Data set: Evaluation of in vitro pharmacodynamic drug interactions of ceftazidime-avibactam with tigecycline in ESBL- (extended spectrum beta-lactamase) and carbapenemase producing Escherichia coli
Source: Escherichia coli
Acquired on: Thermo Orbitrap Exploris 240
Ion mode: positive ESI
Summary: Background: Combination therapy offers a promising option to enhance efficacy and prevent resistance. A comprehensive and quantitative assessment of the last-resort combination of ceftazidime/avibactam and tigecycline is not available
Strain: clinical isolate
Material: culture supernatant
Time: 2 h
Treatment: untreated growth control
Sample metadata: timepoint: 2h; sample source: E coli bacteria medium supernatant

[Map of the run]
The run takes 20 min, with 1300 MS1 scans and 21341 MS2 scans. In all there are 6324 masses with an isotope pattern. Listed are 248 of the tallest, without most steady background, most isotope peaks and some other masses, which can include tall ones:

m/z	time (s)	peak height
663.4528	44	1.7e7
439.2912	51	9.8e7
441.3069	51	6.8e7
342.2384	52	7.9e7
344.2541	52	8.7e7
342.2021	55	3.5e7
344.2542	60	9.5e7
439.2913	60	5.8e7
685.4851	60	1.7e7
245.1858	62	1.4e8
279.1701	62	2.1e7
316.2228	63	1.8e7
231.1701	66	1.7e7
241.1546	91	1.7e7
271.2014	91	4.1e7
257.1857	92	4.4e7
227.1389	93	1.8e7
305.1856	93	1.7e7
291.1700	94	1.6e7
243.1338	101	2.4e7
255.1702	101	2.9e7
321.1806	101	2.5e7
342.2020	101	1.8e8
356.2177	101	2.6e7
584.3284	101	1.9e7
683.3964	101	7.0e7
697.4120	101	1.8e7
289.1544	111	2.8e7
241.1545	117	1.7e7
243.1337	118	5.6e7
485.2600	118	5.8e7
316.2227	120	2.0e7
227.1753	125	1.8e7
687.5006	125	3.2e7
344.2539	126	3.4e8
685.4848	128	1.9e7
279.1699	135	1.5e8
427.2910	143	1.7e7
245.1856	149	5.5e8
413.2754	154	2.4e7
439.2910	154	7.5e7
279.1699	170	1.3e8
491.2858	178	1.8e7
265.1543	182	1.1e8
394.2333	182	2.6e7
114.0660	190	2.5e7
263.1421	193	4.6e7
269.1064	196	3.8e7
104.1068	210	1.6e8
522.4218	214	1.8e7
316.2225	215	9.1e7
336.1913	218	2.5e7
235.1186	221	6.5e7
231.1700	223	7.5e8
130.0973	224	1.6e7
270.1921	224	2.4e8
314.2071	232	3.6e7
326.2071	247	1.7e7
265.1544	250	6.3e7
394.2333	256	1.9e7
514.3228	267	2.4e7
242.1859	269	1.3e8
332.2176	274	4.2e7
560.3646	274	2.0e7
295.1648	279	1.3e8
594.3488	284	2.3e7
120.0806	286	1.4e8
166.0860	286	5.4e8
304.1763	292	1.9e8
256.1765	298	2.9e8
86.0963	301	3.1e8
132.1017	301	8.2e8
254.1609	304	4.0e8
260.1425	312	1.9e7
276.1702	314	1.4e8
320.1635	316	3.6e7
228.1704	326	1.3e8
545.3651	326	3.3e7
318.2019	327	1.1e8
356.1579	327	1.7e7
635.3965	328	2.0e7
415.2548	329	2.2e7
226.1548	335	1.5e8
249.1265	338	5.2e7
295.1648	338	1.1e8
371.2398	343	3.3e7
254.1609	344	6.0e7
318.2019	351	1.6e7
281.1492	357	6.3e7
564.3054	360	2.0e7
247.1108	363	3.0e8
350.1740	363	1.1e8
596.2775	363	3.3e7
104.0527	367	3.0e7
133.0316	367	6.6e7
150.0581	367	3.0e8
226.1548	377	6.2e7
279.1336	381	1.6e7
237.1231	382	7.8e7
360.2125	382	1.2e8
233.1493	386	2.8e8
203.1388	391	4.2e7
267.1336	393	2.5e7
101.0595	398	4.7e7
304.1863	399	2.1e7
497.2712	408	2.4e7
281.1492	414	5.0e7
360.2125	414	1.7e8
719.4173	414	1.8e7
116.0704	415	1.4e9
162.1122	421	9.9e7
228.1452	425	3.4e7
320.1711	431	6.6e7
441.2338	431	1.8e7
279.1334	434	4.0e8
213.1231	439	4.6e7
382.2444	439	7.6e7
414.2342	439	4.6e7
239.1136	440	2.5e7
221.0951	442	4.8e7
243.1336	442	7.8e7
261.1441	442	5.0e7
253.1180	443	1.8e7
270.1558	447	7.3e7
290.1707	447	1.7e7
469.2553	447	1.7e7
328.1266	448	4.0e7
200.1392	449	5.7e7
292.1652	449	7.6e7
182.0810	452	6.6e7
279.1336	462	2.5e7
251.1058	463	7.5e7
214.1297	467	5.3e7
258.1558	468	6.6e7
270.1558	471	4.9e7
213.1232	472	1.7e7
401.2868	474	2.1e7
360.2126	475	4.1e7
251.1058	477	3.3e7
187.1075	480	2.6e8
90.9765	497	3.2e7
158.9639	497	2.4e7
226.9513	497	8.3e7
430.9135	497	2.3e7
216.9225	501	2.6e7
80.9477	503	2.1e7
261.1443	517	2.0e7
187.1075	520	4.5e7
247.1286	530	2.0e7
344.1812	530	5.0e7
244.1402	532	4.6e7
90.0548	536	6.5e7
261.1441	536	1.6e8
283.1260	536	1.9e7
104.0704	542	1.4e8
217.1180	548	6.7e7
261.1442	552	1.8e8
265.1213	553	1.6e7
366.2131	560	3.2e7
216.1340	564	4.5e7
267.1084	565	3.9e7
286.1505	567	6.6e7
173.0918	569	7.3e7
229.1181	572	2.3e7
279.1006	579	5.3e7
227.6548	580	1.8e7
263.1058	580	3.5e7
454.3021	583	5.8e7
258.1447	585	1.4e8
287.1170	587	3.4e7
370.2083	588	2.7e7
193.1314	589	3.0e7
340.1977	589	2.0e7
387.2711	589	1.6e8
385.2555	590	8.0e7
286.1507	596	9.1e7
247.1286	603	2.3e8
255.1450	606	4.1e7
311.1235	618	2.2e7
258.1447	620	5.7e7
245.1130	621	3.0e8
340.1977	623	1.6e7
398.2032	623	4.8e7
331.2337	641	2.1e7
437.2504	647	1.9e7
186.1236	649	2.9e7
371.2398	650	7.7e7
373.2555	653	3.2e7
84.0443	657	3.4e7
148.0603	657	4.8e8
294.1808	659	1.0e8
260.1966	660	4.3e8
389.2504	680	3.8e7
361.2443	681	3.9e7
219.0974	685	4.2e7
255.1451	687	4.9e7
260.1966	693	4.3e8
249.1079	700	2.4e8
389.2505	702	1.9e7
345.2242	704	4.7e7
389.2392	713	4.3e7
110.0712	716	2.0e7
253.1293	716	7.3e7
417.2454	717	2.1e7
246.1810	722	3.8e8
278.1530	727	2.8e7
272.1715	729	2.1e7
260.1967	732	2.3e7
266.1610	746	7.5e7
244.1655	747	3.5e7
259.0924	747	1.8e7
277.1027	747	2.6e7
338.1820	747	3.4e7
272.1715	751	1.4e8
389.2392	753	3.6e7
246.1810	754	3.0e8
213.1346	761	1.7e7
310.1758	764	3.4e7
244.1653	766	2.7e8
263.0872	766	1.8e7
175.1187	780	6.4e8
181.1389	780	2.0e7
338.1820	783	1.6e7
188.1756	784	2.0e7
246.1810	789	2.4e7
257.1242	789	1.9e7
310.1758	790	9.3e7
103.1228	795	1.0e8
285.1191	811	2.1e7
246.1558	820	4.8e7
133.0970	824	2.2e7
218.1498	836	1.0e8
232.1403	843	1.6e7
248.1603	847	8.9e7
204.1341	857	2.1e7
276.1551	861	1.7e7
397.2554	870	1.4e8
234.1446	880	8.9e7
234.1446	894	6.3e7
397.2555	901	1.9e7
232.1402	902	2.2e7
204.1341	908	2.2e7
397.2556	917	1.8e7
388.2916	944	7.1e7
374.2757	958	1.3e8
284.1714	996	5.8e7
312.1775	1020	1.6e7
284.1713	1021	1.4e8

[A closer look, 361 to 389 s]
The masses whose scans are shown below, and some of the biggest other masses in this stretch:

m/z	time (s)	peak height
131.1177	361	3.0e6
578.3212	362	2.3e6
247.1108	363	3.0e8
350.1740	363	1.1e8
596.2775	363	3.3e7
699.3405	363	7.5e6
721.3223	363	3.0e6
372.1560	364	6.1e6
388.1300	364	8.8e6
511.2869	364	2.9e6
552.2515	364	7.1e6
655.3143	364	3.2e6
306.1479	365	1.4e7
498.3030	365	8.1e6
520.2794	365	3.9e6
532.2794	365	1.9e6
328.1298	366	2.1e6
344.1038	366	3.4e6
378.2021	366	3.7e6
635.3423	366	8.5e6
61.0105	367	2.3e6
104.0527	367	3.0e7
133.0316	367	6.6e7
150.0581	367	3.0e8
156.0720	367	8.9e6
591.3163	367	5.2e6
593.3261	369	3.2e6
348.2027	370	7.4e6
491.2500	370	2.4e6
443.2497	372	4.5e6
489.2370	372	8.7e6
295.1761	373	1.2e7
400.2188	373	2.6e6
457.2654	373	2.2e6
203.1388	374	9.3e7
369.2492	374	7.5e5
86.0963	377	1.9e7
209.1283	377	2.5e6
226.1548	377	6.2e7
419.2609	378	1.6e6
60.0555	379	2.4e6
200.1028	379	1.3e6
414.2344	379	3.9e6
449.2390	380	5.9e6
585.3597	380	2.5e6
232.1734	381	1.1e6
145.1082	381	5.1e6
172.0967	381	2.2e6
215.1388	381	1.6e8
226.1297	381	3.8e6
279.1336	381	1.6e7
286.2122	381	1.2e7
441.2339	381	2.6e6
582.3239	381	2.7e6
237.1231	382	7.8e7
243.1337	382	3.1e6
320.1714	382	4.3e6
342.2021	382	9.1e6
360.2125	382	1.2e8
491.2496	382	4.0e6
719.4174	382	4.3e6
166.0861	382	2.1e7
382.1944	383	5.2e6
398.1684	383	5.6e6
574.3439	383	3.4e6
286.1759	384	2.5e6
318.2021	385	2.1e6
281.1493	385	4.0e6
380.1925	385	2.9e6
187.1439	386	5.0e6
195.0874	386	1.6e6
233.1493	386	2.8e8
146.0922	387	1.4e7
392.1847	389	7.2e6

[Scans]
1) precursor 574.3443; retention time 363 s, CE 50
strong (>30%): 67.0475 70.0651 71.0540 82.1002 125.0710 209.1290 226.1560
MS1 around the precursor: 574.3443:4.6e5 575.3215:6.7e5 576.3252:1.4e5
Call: The ion is C26H48N5O9+. This scan alone may not settle the call. Confidence 0.97.
Peaks:
- 70.0651 C4H8N+
- 125.0710 C6H9N2O+
- 209.1290 C11H17N2O2+

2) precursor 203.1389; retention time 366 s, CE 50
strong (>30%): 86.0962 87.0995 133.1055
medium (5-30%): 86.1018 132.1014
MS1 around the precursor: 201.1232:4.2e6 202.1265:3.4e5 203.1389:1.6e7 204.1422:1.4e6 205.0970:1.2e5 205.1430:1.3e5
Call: C9H19N2O3+; most likely C9H18N2O3 as [M+H]+. No structure assigned. Some main peaks are unassigned, so the spectrum may be mixed.

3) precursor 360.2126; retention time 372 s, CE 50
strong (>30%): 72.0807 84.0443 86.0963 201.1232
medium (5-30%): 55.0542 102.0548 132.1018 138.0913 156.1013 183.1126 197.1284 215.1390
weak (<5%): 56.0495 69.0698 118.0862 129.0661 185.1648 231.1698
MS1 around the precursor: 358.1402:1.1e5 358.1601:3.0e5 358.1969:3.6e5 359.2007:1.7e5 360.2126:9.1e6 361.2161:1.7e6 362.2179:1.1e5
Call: Tentatively Glu-Val-Leu, CC(C)CC(NC(=O)C(NC(=O)C(N)CCC(=O)O)C(C)C)C(=O)O or a related isomer (C16H29N3O6, [M+H]+). Confidence 0.52.
Peaks:
- 55.0542 C4H7+
- 69.0698 C5H9+
- 72.0807 C4H10N+
- 84.0443 C4H6NO+
- 86.0963 C5H12N+
- 102.0548 C4H8NO2+
- 118.0862 C5H12NO2+
- 132.1018 C6H14NO2+
- 138.0913 C8H12NO+
- 156.1013 C8H14NO2+
- 183.1126 C9H15N2O2+
- 197.1284 C10H17N2O2+
- 201.1232 C9H17N2O3+
- 215.1390 C10H19N2O3+

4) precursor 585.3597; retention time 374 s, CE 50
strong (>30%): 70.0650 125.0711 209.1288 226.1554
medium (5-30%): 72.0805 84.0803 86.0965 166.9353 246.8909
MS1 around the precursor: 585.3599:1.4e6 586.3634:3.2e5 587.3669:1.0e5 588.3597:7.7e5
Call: Small ions: 125.0711 C6H9N2O+, 86.0965 C5H12N+, 84.0803 C5H10N+, 72.0805 C4H10N+, 70.0650 C4H8N+. Commonly read as 86.0965 (leucine or isoleucine immonium), 84.0803 (lysine or pipecolate immonium), 70.0650 (proline immonium), though other structures fit. Candidate ion formulas, none certain: C27H49N6O8+ 0.49.

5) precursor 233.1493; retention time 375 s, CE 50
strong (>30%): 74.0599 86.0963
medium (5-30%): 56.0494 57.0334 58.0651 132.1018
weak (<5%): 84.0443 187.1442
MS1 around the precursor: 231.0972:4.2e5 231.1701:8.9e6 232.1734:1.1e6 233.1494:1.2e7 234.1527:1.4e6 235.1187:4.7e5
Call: C10H21N2O4+; most likely C10H20N2O4 as [M+H]+. No structure assigned. Confidence 0.99.
Peaks:
- 56.0494 C3H6N+
- 57.0334 C3H5O+
- 58.0651 C3H8N+
- 74.0599 C3H8NO+
- 86.0963 C5H12N+
- 132.1018 C6H14NO2+
- 187.1442 C9H19N2O2+

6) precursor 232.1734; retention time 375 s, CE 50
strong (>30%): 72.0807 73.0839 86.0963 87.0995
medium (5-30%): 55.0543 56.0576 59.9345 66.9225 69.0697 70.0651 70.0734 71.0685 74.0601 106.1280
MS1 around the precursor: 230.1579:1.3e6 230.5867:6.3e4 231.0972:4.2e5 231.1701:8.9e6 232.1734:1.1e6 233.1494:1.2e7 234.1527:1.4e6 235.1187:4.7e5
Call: Tentatively ValylIsoleucine, CCC(C)C(NC(=O)C(N)C(C)C)C(=O)O or a related isomer (C11H22N2O3, [M+H]+). The selected precursor is its M+1 isotope peak. Confidence 0.51.

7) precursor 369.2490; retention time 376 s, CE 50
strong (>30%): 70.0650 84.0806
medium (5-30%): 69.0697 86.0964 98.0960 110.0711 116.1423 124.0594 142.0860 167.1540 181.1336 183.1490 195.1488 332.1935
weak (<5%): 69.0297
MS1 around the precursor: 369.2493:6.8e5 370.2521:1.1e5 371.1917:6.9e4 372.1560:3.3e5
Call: Tentative composition C18H33N4O4+. Confidence 0.65.
Peaks:
- 69.0697 C5H9+
- 70.0650 C4H8N+
- 84.0806 C5H10N+
- 86.0964 C5H12N+
- 98.0960 C6H12N+
- 110.0711 C5H8N3+
- 116.1423 C7H18N+
- 142.0860 C7H12NO2+
- 167.1540 C10H19N2+
- 181.1336 C10H17N2O+
- 183.1490 C10H19N2O+
- 195.1488 C11H19N2O+

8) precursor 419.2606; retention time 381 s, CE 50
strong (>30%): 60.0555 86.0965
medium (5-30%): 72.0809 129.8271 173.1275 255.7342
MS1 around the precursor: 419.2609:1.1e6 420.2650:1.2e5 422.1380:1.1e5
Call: Best formula C17H34N6O6 as [M+H]+; not identified further.
Peaks:
- 72.0809 C4H10N+
- 86.0965 C5H12N+
- 173.1275 C8H17N2O2+

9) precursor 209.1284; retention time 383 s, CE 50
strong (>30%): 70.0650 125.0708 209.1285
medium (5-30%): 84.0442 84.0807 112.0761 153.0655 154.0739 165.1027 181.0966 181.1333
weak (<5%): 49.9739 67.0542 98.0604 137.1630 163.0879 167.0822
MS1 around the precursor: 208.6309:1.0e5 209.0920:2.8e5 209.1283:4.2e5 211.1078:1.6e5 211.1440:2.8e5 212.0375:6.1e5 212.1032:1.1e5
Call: The ion is C11H17N2O2+. Confidence 0.99.
Peaks:
- 70.0650 C4H8N+
- 84.0442 C4H6NO+
- 84.0807 C5H10N+
- 98.0604 C5H8NO+
- 112.0761 C6H10NO+
- 125.0708 C6H9N2O+
- 153.0655 C7H9N2O2+
- 154.0739 C7H10N2O2+•
- 165.1027 C9H13N2O+
- 167.0822 C8H11N2O2+
- 181.0966 C9H13N2O2+
- 181.1333 C10H17N2O+
- 209.1285 precursor

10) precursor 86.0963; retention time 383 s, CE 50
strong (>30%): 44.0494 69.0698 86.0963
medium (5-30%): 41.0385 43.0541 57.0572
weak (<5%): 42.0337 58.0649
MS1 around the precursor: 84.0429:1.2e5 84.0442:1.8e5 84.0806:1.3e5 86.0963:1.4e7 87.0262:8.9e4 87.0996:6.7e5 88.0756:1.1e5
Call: The ion is C5H12N+. May be an in-source fragment. Confidence 1.00.
Peaks:
- 41.0385 C3H5+
- 42.0337 C2H4N+
- 43.0541 C3H7+
- 44.0494 C2H6N+
- 69.0698 C5H9+
- 86.0963 precursor

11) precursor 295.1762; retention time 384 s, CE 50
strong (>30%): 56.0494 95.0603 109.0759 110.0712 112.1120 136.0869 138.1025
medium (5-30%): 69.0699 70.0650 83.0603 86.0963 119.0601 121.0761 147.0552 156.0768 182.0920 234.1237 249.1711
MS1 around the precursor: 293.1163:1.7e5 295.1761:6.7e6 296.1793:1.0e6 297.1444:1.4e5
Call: C14H23N4O3+; most likely C14H22N4O3 as [M+H]+. No structure assigned. Confidence 0.79.
Peaks:
- 56.0494 C3H6N+
- 69.0699 C5H9+
- 70.0650 C4H8N+
- 83.0603 C4H7N2+
- 86.0963 C5H12N+
- 95.0603 C5H7N2+
- 109.0759 C6H9N2+
- 110.0712 C5H8N3+
- 112.1120 C7H14N+
- 119.0601 C7H7N2+
- 121.0761 C7H9N2+
- 136.0869 C7H10N3+
- 138.1025 C7H12N3+
- 147.0552 C8H7N2O+
- 156.0768 C6H10N3O2+
- 182.0920 C8H12N3O2+
- 234.1237 C12H16N3O2+
- 249.1711 C13H21N4O+

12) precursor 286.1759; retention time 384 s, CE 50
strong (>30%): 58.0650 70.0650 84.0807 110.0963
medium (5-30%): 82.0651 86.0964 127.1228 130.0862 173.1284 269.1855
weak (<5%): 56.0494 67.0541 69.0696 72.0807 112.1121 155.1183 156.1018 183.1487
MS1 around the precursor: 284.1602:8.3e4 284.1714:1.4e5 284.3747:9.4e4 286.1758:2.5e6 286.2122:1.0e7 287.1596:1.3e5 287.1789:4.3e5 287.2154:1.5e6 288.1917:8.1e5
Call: The ion is C13H24N3O4+. May be an in-source fragment. Confidence 0.99.
Peaks:
- 56.0494 C3H6N+
- 58.0650 C3H8N+
- 70.0650 C4H8N+
- 82.0651 C5H8N+
- 84.0807 C5H10N+
- 86.0964 C5H12N+
- 110.0963 C7H12N+
- 112.1121 C7H14N+
- 127.1228 C7H15N2+
- 130.0862 C6H12NO2+
- 155.1183 C8H15N2O+
- 173.1284 C8H17N2O2+

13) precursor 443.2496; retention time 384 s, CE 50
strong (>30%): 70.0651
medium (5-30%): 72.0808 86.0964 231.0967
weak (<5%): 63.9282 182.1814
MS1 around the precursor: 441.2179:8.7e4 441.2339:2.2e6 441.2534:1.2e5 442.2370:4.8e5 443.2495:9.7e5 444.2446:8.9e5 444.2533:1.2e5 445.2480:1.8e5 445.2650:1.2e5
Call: C20H35N4O7+; most likely C20H34N4O7 as [M+H]+. No structure assigned. Confidence 0.99.
Chance of each structure for C20H34N4O7 [M+H]+:
- CCC(C)C(N)C(=O)NC(C(=O)N1CCCC1C(=O)NC(CC(=O)O)C(=O)O)C(C)C (in silico): 0.08
- CCC(C)C(NC(=O)C(N)C(C)C)C(=O)N1CCCC1C(=O)NC(CC(=O)O)C(=O)O (in silico): 0.03
- something else: 0.89
Peaks:
- 70.0651 C4H8N+
- 72.0808 C4H10N+
- 86.0964 C5H12N+
- 231.0967 C9H15N2O5+

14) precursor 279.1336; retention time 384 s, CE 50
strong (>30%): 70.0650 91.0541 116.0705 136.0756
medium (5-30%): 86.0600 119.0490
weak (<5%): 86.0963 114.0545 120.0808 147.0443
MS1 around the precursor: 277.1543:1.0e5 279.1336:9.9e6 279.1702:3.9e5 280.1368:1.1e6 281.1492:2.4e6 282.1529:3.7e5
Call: Level 2: tyrosyl-proline | C14H18N2O4 | [M+H]+ | NC(Cc1ccc(O)cc1)C(=O)N1CCCC1C(=O)O.
Peaks:
- 70.0650 C4H8N+ pyrrolinium (proline/pyrrolidine immonium)
- 86.0963 C5H12N+
- 91.0541 C7H7+ benzyl/tropylium
- 114.0545 C5H8NO2+ (piece *N1CCCC1C(=O)O)
- 116.0705 C5H10NO2+ (piece *N1CCCC1C(=O)O)
- 119.0490 C8H7O+
- 120.0808 C8H10N+ phenylalanine immonium
- 136.0756 C8H10NO+ tyrosine immonium
- 147.0443 C9H7O2+

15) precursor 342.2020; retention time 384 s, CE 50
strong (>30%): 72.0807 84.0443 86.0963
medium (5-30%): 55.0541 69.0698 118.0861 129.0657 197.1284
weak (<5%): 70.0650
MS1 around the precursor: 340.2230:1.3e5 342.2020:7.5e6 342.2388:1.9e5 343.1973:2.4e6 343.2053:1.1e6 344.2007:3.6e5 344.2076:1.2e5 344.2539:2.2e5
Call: This mass peaks at the same time as that of scan 3, and the two masses fit one molecule, C16H29N3O6, as [M+H]+ there and [M+H-H2O]+ here. The ion is then C16H28N3O5+.
Chance of each structure:
- Glu-Ile-Val, CCC(C)C(NC(=O)C(N)CCC(=O)O)C(=O)NC(C(=O)O)C(C)C as [M+H-H2O]+: 0.11
- CCC(C)C(NC(=O)C1CCC(=O)N1)C(=O)NC(C(=O)O)C(C)C as [M+H]+ (in silico): 0.09
- something else: 0.80
Peaks:
- 55.0541 C4H7+
- 69.0698 C5H9+
- 70.0650 C4H8N+
- 72.0807 C4H10N+
- 84.0443 C4H6NO+
- 86.0963 C5H12N+
- 118.0861 C5H12NO2+
- 129.0657 C5H9N2O2+
- 197.1284 C10H17N2O2+

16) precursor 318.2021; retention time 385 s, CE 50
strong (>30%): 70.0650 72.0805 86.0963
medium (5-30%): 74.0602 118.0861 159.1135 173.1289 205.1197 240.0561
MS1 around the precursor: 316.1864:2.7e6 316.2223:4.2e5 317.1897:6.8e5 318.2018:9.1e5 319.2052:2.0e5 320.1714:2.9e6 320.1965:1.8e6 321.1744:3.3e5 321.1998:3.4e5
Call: C14H28N3O5+; most likely C14H27N3O5 as [M+H]+. No structure assigned. Confidence 0.98.
Chance of each structure for C14H27N3O5 [M+H]+:
- Leu-Ser-Val, CC(C)CC(N)C(=O)NC(CO)C(=O)NC(C(=O)O)C(C)C: 0.12
- Ser-Leu-Val, CC(C)CC(NC(=O)C(N)CO)C(=O)NC(C(=O)O)C(C)C: 0.04
- something else: 0.84
Peaks:
- 70.0650 C4H8N+
- 72.0805 C4H10N+
- 74.0602 C3H8NO+
- 86.0963 C5H12N+
- 118.0861 C5H12NO2+
- 159.1135 C7H15N2O2+
- 173.1289 C8H17N2O2+

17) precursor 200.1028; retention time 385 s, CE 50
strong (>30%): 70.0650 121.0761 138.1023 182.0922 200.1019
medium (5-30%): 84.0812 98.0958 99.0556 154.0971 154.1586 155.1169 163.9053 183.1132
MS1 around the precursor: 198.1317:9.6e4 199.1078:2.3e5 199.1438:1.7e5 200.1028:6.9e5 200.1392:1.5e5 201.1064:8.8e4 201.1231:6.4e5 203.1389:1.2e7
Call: C8H14N3O3+; most likely C8H13N3O3 as [M+H]+. No structure assigned. Confidence 0.74. Class: Carboxylic acids and derivatives.
Peaks:
- 70.0650 C4H8N+
- 84.0812 C5H10N+
- 98.0958 C6H12N+
- 99.0556 C4H7N2O+
- 121.0761 C7H9N2+
- 138.1023 C7H12N3+
- 154.0971 C7H12N3O+
- 182.0922 C8H12N3O2+
- 200.1019 precursor

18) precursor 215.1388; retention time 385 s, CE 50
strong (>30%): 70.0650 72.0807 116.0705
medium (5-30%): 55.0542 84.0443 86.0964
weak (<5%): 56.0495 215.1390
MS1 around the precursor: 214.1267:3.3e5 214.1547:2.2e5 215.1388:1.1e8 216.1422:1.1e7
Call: Level 3: C10H18N2O3 | [M+H]+ | Valylproline or isomer | CC(C)C(N)C(=O)N1CCCC1C(=O)O Alternative with the same formula: H-Pro-Val-OH (CC(C)C(NC(=O)C1CCCN1)C(=O)O).
Peaks:
- 55.0542 C4H7+
- 70.0650 C4H8N+
- 72.0807 C4H10N+
- 84.0443 C4H6NO+
- 86.0964 C5H12N+
- 116.0705 C5H10NO2+
- 215.1390 precursor

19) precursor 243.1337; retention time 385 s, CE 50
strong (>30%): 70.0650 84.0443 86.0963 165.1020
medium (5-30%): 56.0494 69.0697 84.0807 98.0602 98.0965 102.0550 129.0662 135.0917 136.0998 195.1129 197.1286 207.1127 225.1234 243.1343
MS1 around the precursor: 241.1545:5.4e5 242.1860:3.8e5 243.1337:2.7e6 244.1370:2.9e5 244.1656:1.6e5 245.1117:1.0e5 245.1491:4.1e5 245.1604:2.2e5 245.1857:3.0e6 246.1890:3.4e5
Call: The ion is C11H19N2O4+. Confidence 0.99.
Chance of each structure for C11H18N2O4 [M+H]+:
- CC(C)CC1NC(=O)C(CCC(=O)O)NC1=O: 0.13
- 3-(5-butan-2-yl-3,6-dioxopiperazin-2-yl)propanoic acid, CCC(C)C1NC(=O)C(CCC(=O)O)NC1=O: 0.09
- Matsudipeptide B, CCC(C)C1NC(=O)C2(OO)CCCN2C1=O: 0.07
- Actinozine A, CC(C)CC1NC(=O)C2(OO)CCCN2C1=O: 0.04
- something else: 0.67
Peaks:
- 56.0494 C3H6N+
- 69.0697 C5H9+
- 70.0650 C4H8N+
- 84.0443 C4H6NO+
- 84.0807 C5H10N+
- 86.0963 C5H12N+
- 98.0602 C5H8NO+
- 98.0965 C6H12N+
- 102.0550 C4H8NO2+
- 129.0662 C5H9N2O2+
- 135.0917 C8H11N2+
- 136.0998 C8H12N2+•
- 165.1020 C9H13N2O+
- 195.1129 C10H15N2O2+
- 197.1286 C10H17N2O2+
- 207.1127 C11H15N2O2+
- 225.1234 C11H17N2O3+
- 243.1343 precursor

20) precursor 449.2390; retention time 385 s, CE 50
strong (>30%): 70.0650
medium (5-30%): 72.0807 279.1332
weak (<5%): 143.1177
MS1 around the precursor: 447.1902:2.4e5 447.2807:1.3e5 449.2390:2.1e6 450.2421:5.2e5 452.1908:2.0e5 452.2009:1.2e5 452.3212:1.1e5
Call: C22H33N4O6+; most likely C22H32N4O6 as [M+H]+. No structure assigned. Confidence 1.00.
Chance of each structure for C22H32N4O6 [M+H]+:
- CC(N)C(=O)NC(C(=O)N1CCCC1C(=O)NC(Cc1ccc(O)cc1)C(=O)O)C(C)C (in silico): 0.10
- something else: 0.90
Peaks:
- 70.0650 C4H8N+
- 72.0807 C4H10N+
- 279.1332 C14H19N2O4+

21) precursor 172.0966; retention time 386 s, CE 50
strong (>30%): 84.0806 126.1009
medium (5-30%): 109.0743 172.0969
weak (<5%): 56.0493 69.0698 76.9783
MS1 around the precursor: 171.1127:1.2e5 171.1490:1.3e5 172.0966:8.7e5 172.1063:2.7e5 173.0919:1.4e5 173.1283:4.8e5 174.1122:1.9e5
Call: C8H14NO3+; most likely C8H13NO3 as [M+H]+. No structure assigned. Confidence 0.97.
Peaks:
- 69.0698 C5H9+
- 84.0806 C5H10N+
- 172.0969 precursor

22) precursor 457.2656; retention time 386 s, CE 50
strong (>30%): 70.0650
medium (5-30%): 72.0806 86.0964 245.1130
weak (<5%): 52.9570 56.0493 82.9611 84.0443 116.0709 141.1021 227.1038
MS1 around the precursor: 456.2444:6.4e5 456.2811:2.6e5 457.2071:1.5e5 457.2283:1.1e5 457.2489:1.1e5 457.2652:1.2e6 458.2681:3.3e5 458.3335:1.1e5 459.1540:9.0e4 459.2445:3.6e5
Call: The ion is C21H37N4O7+. Confidence 0.99.
Peaks:
- 70.0650 C4H8N+
- 72.0806 C4H10N+
- 86.0964 C5H12N+
- 245.1130 C10H17N2O5+

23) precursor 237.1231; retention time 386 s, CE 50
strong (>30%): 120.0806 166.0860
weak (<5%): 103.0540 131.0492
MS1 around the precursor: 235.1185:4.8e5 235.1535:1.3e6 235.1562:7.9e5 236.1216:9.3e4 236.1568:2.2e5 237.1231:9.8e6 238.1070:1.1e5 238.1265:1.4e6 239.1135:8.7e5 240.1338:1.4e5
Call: C12H17N2O3+; most likely C12H16N2O3 as [M+H]+. No structure assigned. Confidence 0.99. Class: Carboxylic acids and derivatives.
Chance of each structure for C12H16N2O3 [M+H]+:
- Ala-phe, CC(N)C(=O)NC(Cc1ccccc1)C(=O)O: 0.30
- something else: 0.70
Peaks:
- 103.0540 C8H7+
- 120.0806 C8H10N+
- 166.0860 C9H12NO2+

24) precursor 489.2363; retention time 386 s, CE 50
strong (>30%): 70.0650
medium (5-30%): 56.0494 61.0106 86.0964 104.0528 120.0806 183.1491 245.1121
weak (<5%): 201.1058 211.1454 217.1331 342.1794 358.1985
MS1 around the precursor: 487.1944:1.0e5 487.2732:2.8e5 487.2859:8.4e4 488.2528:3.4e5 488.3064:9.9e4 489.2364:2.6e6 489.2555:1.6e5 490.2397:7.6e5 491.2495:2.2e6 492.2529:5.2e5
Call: C21H37N4O7S+; most likely C21H36N4O7S as [M+H]+. No structure assigned. Confidence 0.97.
Chance of each structure for C21H36N4O7S [M+H]+:
- CCC(C)C(NC(=O)C1CCCN1C(=O)C(N)CCSC)C(=O)NC(CCC(=O)O)C(=O)O (in silico): 0.15
- something else: 0.85
Peaks:
- 56.0494 C3H6N+
- 61.0106 C2H5S+
- 70.0650 C4H8N+
- 86.0964 C5H12N+
- 104.0528 C4H10NS+
- 120.0806 C8H10N+
- 183.1491 C10H19N2O+
- 217.1331 C13H17N2O+
- 245.1121 C10H17N2O5+

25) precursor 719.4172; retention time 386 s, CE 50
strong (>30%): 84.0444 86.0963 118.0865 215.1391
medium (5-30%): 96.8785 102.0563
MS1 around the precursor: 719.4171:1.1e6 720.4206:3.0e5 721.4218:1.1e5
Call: The ion is C32H59N6O12+. Confidence 0.95.
Chance of each structure for C16H29N3O6 [2M+H]+:
- Glu-Leu-Val, CC(C)CC(NC(=O)C(N)CCC(=O)O)C(=O)NC(C(=O)O)C(C)C: 0.10
- Glu-Ile-Val, CCC(C)C(NC(=O)C(N)CCC(=O)O)C(=O)NC(C(=O)O)C(C)C: 0.06
- something else: 0.84
Peaks:
- 84.0444 C4H6NO+
- 86.0963 C5H12N+
- 118.0865 C5H12NO2+
- 215.1391 C10H19N2O3+

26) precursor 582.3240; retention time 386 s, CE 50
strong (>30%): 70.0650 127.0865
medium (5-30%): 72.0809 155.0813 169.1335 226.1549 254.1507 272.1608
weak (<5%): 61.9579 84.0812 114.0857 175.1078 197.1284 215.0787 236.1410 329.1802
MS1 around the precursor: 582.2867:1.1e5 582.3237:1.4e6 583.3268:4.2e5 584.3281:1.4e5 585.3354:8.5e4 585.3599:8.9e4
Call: The ion is C26H44N7O8+. Confidence 0.94.
Peaks:
- 70.0650 C4H8N+
- 72.0809 C4H10N+
- 127.0865 C6H11N2O+
- 155.0813 C7H11N2O2+
- 169.1335 C9H17N2O+
- 197.1284 C10H17N2O2+
- 226.1549 C11H20N3O2+

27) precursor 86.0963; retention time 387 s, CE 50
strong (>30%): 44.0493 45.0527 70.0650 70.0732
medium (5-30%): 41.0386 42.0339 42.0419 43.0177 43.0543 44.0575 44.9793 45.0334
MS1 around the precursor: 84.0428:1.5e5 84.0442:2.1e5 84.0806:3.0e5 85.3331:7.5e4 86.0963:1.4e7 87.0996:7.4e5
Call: The ion is C5H12N+. Confidence 0.93.
Peaks:
- 41.0386 C3H5+
- 42.0339 C2H4N+
- 43.0543 C3H7+
- 44.0493 C2H6N+
- 70.0650 C4H8N+

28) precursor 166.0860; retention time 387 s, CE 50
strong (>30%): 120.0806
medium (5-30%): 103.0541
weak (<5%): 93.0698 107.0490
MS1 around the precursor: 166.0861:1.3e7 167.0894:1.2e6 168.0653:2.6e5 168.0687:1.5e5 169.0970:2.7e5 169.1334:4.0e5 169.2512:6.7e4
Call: Neutral formula C9H11NO2 ([M+H]+); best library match Phenylalanine, SMILES c1cccc(CC(N)C(=O)O)c1.
Peaks:
- 93.0698 C7H9+
- 103.0541 C8H7+
- 107.0490 C7H7O+
- 120.0806 C8H10N+

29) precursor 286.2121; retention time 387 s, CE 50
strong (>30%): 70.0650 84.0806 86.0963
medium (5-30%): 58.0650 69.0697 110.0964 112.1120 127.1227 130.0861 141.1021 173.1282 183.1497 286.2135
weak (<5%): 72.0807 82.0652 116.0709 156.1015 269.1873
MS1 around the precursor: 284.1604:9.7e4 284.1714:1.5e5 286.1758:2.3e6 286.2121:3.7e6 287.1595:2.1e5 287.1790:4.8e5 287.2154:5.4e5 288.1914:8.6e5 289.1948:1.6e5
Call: Tentative composition C14H28N3O3+. Confidence 0.82.
Peaks:
- 58.0650 C3H8N+
- 69.0697 C5H9+
- 70.0650 C4H8N+
- 72.0807 C4H10N+
- 84.0806 C5H10N+
- 86.0963 C5H12N+
- 110.0964 C7H12N+
- 112.1120 C7H14N+
- 116.0709 C5H10NO2+
- 127.1227 C7H15N2+
- 130.0861 C6H12NO2+
- 141.1021 C7H13N2O+
- 156.1015 C8H14NO2+
- 173.1282 C8H17N2O2+
- 183.1497 C10H19N2O+
- 286.2135 precursor

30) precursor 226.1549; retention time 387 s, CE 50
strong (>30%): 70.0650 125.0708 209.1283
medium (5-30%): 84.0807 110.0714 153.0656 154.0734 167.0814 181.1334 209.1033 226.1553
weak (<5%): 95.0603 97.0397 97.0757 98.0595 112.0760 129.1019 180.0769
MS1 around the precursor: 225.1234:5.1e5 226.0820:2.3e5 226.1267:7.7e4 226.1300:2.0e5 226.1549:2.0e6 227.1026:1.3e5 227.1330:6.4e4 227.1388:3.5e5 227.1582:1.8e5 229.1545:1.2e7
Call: C11H20N3O2+; most likely C11H19N3O2 as [M+H]+. No structure assigned. Confidence 0.82.
Peaks:
- 70.0650 C4H8N+
- 84.0807 C5H10N+
- 110.0714 C5H8N3+
- 125.0708 C6H9N2O+
- 153.0656 C7H9N2O2+
- 154.0734 C7H10N2O2+•
- 167.0814 C8H11N2O2+
- 181.1334 C10H17N2O+
- 209.1283 C11H17N2O2+
- 226.1553 precursor

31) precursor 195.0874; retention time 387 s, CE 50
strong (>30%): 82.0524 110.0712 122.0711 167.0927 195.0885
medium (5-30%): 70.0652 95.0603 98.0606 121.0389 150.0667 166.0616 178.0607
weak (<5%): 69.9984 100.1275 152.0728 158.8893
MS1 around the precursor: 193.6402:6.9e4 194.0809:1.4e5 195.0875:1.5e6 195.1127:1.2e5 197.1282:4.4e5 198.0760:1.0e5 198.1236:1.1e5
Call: The ion is C8H11N4O2+. May be an in-source fragment. Confidence 1.00.
Peaks:
- 70.0652 C4H8N+
- 95.0603 C5H7N2+
- 98.0606 C5H8NO+
- 110.0712 C5H8N3+
- 121.0389 C6H5N2O+
- 122.0711 C6H8N3+
- 150.0667 C7H8N3O+
- 166.0616 C7H8N3O2+
- 167.0927 C7H11N4O+
- 178.0607 C8H8N3O2+
- 195.0885 precursor

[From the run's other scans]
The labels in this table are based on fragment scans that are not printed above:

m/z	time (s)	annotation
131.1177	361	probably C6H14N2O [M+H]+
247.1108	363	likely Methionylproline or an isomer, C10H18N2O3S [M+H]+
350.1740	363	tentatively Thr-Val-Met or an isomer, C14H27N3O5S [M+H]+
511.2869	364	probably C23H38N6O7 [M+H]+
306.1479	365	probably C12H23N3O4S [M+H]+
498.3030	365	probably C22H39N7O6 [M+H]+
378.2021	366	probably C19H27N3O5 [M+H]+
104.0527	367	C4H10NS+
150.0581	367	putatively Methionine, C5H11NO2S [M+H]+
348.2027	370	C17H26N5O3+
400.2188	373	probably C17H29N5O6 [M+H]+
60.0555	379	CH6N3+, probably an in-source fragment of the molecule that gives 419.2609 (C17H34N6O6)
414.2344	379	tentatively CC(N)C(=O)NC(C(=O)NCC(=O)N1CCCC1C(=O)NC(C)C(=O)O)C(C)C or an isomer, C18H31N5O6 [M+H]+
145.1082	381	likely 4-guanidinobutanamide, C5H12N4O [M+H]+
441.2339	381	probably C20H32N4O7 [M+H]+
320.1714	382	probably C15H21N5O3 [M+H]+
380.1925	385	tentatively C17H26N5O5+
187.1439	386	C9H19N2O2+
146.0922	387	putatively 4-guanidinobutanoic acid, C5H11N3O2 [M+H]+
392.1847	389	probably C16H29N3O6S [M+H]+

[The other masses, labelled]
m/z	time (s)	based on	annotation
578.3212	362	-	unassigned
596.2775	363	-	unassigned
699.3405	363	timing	probably [2M+H]+ of the molecule that gives 350.1740 (tentatively Thr-Val-Met or an isomer)
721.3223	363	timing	probably [2M+Na]+ of the molecule that gives 350.1740 (tentatively Thr-Val-Met or an isomer)
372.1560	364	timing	probably [M+Na]+ of the molecule that gives 350.1740 (tentatively Thr-Val-Met or an isomer)
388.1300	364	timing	probably [M+K]+ of the molecule that gives 350.1740 (tentatively Thr-Val-Met or an isomer)
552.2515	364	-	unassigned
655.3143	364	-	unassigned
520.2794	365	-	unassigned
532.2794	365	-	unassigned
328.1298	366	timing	probably [M+Na]+ of the molecule that gives 306.1479 (C12H23N3O4S)
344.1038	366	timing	probably [M+K]+ of the molecule that gives 306.1479 (C12H23N3O4S)
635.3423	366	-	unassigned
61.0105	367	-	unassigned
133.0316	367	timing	probably [M+H-NH3]+ of the molecule that gives 150.0581 (putatively Methionine)
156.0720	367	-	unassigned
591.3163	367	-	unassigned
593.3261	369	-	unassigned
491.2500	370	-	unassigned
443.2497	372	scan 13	probably C20H34N4O7 [M+H]+
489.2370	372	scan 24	probably C21H36N4O7S [M+H]+
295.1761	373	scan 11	probably C14H22N4O3 [M+H]+
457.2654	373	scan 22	C21H37N4O7+
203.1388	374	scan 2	probably C9H18N2O3 [M+H]+ (the spectrum may be mixed)
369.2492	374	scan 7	tentatively C18H33N4O4+
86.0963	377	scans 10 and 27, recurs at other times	C5H12N+ (perhaps background, or a peak's tail)
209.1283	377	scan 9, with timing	probably [M+H-NH3]+ of the molecule that gives 226.1548 (C11H19N3O2)
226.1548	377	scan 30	probably C11H19N3O2 [M+H]+
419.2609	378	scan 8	probably C17H34N6O6 [M+H]+
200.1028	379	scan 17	probably C8H13N3O3 [M+H]+
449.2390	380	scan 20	probably C22H32N4O6 [M+H]+
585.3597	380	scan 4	unassigned
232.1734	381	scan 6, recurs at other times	perhaps an isotope peak of C11H23N2O3+ (perhaps background, or a peak's tail)
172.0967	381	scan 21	probably C8H13NO3 [M+H]+
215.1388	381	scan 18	tentatively Valylproline or an isomer, C10H18N2O3 [M+H]+
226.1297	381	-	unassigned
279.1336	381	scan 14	putatively tyrosyl-proline, C14H18N2O4 [M+H]+
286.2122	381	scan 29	tentatively C14H28N3O3+
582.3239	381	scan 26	C26H44N7O8+
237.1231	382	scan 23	probably C12H16N2O3 [M+H]+
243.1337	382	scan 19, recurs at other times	C11H19N2O4+ (perhaps background, or a peak's tail)
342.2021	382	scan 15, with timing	probably [M+H-H2O]+ of the molecule that gives 360.2125 (tentatively Glu-Val-Leu or an isomer)
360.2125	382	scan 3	tentatively Glu-Val-Leu or an isomer, C16H29N3O6 [M+H]+
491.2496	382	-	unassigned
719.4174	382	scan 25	C32H59N6O12+
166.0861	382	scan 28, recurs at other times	putatively Phenylalanine, C9H11NO2 [M+H]+ (perhaps background, or a peak's tail)
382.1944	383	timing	probably [M+Na]+ of the molecule that gives 360.2125 (tentatively Glu-Val-Leu or an isomer)
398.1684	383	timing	probably [M+K]+ of the molecule that gives 360.2125 (tentatively Glu-Val-Leu or an isomer)
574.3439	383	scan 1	probably C26H48N5O9+
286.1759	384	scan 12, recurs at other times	C13H24N3O4+ (perhaps background, or a peak's tail)
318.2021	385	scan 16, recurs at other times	probably C14H27N3O5 [M+H]+ (perhaps background, or a peak's tail)
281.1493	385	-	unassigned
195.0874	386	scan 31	C8H11N4O2+
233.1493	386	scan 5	probably C10H20N2O4 [M+H]+

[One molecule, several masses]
- At 363 s, 5 masses probably come from one molecule, tentatively Thr-Val-Met or an isomer (C14H27N3O5S): 350.1740 [M+H]+, 372.1560 [M+Na]+, 388.1300 [M+K]+, 699.3405 [2M+H]+ and 721.3223 [2M+Na]+.
- At 365 s, 3 masses probably come from one molecule, C12H23N3O4S: 306.1479 [M+H]+, 328.1298 [M+Na]+ and 344.1038 [M+K]+.
- At 367 s, 2 masses probably come from one molecule, putatively Methionine (C5H11NO2S): 150.0581 [M+H]+ and 133.0316 [M+H-NH3]+.
- At 377 s, 2 masses probably come from one molecule, C11H19N3O2: 226.1548 [M+H]+ and 209.1283 [M+H-NH3]+.
- At 378 s, 2 masses probably come from one molecule, C17H34N6O6: 419.2609 [M+H]+ and 60.0555 fragment.
- At 382 s, 4 masses probably come from one molecule, tentatively Glu-Val-Leu or an isomer (C16H29N3O6): 360.2125 [M+H]+, 382.1944 [M+Na]+, 398.1684 [M+K]+ and 342.2021 [M+H-H2O]+.